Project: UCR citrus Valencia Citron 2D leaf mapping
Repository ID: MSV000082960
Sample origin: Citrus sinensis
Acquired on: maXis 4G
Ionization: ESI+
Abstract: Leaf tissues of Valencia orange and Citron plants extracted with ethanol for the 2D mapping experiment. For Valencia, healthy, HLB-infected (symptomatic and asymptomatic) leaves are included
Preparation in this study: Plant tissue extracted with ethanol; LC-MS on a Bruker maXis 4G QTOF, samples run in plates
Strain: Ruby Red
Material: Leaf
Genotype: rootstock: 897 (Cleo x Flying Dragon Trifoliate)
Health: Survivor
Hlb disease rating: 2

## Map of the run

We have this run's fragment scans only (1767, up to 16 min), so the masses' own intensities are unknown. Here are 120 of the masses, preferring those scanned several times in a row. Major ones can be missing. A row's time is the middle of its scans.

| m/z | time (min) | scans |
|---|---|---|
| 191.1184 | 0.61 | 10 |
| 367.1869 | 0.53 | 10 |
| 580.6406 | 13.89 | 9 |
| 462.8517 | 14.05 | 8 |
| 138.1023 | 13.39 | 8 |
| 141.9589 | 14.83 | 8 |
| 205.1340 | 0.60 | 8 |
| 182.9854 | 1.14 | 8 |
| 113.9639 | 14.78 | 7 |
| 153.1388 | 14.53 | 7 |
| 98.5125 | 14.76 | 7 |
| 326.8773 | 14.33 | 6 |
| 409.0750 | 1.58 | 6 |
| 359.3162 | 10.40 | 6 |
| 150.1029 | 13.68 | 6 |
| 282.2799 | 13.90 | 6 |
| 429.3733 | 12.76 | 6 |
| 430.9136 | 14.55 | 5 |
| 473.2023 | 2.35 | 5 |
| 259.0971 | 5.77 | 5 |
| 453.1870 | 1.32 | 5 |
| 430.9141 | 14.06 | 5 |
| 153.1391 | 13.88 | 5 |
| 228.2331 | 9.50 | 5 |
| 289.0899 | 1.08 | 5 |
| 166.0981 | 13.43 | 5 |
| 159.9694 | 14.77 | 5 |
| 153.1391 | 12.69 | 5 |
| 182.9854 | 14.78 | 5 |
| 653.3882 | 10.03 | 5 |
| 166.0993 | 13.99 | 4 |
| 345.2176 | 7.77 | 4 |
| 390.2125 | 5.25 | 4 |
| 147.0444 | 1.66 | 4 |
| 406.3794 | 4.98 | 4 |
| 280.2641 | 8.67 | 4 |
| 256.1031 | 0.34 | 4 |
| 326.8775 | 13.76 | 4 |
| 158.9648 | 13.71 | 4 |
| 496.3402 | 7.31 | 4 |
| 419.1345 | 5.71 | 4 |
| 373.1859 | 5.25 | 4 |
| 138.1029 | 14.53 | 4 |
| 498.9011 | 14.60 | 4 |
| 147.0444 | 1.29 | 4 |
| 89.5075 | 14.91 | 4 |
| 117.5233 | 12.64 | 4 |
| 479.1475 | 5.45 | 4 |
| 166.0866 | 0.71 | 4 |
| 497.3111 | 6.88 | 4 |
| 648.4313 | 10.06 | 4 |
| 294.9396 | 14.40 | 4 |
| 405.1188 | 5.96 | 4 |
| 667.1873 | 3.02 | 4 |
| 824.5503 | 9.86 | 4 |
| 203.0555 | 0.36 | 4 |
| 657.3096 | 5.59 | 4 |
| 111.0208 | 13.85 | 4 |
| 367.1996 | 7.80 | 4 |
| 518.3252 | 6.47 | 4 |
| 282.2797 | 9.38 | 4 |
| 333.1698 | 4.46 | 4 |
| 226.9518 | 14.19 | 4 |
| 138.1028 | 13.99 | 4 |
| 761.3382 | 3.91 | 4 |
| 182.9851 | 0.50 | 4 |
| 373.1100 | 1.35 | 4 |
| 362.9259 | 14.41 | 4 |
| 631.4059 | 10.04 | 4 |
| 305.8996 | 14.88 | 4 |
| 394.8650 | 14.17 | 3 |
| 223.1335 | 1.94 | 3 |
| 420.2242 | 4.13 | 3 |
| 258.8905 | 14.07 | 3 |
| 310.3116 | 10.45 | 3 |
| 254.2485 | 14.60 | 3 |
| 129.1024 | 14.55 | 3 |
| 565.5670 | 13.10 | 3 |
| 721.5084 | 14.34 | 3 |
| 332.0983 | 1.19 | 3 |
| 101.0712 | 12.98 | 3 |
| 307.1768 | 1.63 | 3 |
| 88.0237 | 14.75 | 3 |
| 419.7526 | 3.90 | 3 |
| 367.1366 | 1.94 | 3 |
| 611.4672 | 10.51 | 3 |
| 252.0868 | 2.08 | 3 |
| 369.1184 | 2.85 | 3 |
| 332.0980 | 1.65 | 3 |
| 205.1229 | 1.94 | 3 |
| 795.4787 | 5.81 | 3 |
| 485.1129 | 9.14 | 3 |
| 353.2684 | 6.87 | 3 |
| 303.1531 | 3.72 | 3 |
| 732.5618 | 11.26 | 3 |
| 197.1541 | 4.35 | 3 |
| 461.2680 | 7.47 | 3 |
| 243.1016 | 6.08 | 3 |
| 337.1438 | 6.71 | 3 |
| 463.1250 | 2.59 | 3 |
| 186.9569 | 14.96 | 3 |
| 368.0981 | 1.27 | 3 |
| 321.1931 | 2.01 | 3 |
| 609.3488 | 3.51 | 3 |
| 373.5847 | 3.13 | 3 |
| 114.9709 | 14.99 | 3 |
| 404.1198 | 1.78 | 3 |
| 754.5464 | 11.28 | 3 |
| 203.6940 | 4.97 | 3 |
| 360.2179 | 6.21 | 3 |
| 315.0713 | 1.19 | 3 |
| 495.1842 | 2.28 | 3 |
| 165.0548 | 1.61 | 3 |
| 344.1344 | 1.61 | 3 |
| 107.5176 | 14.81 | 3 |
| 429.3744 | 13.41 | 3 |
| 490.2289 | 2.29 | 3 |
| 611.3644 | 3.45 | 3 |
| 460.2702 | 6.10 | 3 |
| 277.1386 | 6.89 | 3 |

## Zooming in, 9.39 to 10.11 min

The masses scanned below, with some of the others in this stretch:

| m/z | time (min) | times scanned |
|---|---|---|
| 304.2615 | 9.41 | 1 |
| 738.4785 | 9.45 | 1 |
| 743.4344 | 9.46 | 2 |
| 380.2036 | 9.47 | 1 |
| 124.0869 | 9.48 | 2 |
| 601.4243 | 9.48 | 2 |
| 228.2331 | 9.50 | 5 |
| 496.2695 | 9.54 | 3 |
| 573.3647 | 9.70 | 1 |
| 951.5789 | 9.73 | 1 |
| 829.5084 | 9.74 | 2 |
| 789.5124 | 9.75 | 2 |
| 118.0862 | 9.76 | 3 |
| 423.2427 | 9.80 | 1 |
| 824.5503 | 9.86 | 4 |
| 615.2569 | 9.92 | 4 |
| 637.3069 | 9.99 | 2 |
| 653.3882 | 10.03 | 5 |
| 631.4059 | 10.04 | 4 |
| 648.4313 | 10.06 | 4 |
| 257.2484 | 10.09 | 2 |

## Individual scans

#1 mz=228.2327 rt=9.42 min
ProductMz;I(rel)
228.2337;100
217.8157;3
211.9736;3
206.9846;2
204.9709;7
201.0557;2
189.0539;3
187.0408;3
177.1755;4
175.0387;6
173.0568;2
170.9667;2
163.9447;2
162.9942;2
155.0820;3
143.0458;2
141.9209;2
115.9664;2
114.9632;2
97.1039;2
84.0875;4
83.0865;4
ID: Ion formula probably C14H30NO+. A better scan would help confirm this.

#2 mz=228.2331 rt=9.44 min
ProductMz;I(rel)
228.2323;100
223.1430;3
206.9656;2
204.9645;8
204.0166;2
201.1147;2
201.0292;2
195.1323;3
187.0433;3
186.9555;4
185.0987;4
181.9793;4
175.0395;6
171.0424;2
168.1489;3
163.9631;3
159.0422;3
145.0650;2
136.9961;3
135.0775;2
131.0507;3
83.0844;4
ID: Ion formula probably C14H30NO+. A better scan would help confirm this.

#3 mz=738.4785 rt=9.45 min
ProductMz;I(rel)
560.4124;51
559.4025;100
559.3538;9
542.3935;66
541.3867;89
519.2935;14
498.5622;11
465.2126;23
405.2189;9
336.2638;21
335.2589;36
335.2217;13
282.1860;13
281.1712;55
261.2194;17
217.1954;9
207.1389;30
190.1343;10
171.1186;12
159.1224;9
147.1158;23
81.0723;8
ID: Formula: undetermined. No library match.

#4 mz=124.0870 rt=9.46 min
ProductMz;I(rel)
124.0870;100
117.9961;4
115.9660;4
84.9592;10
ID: Ion formula probably C6H10N3+.

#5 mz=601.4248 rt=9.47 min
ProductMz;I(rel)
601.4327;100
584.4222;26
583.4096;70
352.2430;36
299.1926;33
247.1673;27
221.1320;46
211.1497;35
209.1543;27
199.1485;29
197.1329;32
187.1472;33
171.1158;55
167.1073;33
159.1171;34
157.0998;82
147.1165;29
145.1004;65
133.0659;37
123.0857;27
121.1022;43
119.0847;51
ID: Low-mass fragments fit 167.1073 C10H15O2+, 159.1171 C12H15+. Formula: undetermined. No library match.

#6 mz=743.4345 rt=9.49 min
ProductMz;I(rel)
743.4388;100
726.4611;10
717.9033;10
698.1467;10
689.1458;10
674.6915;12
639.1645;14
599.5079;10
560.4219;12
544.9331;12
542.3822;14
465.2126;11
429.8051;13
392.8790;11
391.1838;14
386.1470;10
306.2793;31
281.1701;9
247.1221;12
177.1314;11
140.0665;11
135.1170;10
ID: Low-mass fragments fit 135.1170 C10H15+. Formula: undetermined. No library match.

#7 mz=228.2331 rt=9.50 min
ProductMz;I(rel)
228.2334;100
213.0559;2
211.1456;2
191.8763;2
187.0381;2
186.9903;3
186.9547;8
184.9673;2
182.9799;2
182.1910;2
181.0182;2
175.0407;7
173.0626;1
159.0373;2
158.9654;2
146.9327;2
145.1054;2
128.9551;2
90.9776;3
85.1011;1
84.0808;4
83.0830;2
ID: Ion formula probably C14H30NO+. A better scan would help confirm this.

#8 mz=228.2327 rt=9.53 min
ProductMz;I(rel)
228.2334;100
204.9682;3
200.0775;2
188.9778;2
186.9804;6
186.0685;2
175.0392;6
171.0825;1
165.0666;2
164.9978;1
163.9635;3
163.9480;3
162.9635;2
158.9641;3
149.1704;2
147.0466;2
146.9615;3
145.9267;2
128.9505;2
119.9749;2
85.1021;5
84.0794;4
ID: Ion formula probably C14H30NO+. A better scan would help confirm this.

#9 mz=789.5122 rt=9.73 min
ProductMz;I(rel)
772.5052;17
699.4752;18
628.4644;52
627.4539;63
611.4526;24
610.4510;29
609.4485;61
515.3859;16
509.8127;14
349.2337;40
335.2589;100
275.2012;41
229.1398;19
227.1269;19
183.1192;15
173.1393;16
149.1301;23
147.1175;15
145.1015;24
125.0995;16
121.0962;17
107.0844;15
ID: Neutral losses: C6H12O6 to 609.4485. Low-mass fragments fit 173.1393 C7H17N4O+, 147.1175 C11H15+, 145.1015 C11H13+. Formula: undetermined. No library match.

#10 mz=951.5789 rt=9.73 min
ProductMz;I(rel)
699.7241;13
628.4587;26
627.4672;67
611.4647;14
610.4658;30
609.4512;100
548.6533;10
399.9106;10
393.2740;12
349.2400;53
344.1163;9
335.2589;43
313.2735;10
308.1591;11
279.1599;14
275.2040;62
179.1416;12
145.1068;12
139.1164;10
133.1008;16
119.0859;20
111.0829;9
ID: Low-mass fragments fit 133.1008 C10H13+, 119.0859 C9H11+. Formula: undetermined. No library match.

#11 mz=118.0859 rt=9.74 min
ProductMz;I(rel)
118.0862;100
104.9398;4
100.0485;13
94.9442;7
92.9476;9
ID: Composition C5H12NO2+; not identified further. A better scan would help confirm this.

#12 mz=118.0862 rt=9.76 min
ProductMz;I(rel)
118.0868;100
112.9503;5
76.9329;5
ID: Ion formula probably C5H12NO2+.

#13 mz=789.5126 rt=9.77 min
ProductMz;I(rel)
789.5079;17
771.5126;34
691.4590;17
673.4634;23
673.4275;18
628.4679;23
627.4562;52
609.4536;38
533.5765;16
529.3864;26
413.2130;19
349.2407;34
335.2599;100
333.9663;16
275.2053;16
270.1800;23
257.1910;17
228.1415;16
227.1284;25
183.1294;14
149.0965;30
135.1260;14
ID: Low-mass fragments fit 149.0965 C10H13O+. Formula: undetermined. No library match.

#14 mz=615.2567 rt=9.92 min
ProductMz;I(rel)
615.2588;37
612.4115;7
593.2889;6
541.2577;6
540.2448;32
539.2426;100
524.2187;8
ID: Ion formula probably C34H40NaO9+.
Peaks:
  541.2577 C32H38NaO6+ (C2H2O3 lost)
  615.2588 C34H40NaO9+ precursor

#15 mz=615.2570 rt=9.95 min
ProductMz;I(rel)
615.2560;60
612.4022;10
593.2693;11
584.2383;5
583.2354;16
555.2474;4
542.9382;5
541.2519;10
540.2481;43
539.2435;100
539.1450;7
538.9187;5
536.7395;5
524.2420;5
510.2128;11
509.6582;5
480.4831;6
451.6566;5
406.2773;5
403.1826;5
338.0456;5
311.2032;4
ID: Ion formula probably C34H40NaO9+.

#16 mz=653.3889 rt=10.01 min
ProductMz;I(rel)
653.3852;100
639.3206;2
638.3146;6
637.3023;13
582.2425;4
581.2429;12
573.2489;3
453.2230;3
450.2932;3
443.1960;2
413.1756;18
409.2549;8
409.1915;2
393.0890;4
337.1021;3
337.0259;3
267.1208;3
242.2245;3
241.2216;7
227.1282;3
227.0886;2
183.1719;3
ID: Composition C33H58NaO11+; not identified further. A better scan would help confirm this.

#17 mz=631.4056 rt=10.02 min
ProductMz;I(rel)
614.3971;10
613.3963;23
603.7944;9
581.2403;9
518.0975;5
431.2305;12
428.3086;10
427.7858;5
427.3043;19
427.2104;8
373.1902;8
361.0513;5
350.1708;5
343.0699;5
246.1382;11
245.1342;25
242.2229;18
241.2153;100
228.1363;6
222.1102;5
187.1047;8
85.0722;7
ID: Composition C33H59O11+; not identified further. This ion alone may not settle the call.

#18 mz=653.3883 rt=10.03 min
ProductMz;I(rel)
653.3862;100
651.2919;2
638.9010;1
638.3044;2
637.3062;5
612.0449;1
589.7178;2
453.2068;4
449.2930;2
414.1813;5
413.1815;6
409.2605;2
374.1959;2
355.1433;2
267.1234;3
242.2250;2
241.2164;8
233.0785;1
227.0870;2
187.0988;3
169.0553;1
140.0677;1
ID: Composition C33H58NaO11+; not identified further. A better scan would help confirm this.

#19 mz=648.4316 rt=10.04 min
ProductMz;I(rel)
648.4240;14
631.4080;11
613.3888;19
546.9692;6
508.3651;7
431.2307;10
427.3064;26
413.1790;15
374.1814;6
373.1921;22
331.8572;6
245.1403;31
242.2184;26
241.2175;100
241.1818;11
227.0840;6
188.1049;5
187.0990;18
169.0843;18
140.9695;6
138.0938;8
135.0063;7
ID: Ion C33H62NO11+, likely [M+NH4]+ of C33H58O11; structure open. This ion alone may not settle the call.
Peaks:
  187.0990 C12H13NO+•
  241.2175 C15H29O2+
  374.1814 C17H28NO8+
  427.3064 C24H43O6+
  631.4080 C33H59O11+ (NH3 lost)

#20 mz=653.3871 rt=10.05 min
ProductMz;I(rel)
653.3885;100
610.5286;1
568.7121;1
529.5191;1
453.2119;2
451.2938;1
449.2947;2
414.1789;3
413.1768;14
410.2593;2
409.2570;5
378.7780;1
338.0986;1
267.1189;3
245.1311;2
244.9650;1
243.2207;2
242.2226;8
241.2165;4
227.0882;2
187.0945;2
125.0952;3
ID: Appears at about the same time as scan 19, and the two masses fit one molecule, C33H58O11, as [M+NH4]+ there and [M+Na]+ here. The ion is then C33H58NaO11+.

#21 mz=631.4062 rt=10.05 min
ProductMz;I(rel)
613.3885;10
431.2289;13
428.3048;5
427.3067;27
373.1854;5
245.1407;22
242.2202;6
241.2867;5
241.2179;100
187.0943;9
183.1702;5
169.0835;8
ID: Elutes with scan 19, and together they fit one molecule, C33H58O11, as [M+NH4]+ there and [M+H]+ here. So this ion is probably C33H59O11+.

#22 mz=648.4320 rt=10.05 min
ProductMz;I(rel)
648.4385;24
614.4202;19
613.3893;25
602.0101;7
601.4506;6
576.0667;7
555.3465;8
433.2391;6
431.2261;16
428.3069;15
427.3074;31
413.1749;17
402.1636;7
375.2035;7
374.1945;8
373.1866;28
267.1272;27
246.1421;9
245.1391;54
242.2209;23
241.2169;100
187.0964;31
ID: Ion C33H62NO11+, likely [M+NH4]+ of C33H58O11; structure open. This ion alone may not settle the call.
Peaks:
  187.0964 C9H15O4+
  241.2169 C15H29O2+
  245.1391 C12H21O5+
  373.1866 C18H29O8+
  375.2035 C18H31O8+
  427.3074 C24H43O6+
  648.4385 C33H62NO11+ precursor

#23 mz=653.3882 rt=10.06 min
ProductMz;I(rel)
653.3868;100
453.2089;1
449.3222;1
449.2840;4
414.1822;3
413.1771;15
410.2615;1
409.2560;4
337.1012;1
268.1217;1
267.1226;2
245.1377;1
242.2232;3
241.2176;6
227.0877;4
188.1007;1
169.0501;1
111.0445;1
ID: Appears at about the same time as scan 19, and together they fit one molecule, C33H58O11, as [M+NH4]+ there and [M+Na]+ here. The ion is then C33H58NaO11+.

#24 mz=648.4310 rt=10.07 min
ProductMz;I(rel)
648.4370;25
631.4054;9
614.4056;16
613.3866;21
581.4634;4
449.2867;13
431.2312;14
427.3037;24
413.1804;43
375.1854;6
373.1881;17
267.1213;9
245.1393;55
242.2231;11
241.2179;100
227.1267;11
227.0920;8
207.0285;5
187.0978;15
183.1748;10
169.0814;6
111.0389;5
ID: Ion formula probably C33H62NO11+. This ion alone may not settle the call.

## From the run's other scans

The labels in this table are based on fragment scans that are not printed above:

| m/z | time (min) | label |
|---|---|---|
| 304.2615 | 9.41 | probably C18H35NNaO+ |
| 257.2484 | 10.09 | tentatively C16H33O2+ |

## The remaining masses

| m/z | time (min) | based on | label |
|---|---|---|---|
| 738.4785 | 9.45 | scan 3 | unknown |
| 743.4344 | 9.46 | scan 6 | unknown |
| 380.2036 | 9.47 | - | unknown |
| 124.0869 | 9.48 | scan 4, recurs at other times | tentatively C6H10N3+ (perhaps background, or a peak's tail) |
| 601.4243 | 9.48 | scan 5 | unknown |
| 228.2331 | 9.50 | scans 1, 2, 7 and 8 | tentatively C14H30NO+ |
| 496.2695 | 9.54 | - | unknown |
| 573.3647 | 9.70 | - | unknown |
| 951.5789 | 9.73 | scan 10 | unknown |
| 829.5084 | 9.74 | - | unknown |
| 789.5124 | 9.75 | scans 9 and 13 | unknown |
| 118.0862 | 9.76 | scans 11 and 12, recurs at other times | probably C5H12NO2+ (perhaps background, or a peak's tail) |
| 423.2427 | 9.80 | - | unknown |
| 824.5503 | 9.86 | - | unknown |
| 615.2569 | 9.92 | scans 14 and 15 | tentatively C34H40NaO9+ |
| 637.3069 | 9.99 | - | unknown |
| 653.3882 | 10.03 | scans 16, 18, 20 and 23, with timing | probably [M+Na]+ of the molecule that gives 648.4313 (C33H58O11) |
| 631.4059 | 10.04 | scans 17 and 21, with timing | probably [M+H]+ of the molecule that gives 648.4313 (C33H58O11) |
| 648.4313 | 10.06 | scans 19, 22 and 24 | probably C33H58O11 [M+NH4]+ |

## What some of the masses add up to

- At 10.06 min, 3 masses probably come from one molecule, C33H58O11: 648.4313 [M+NH4]+, 631.4059 [M+H]+ and 653.3882 [M+Na]+.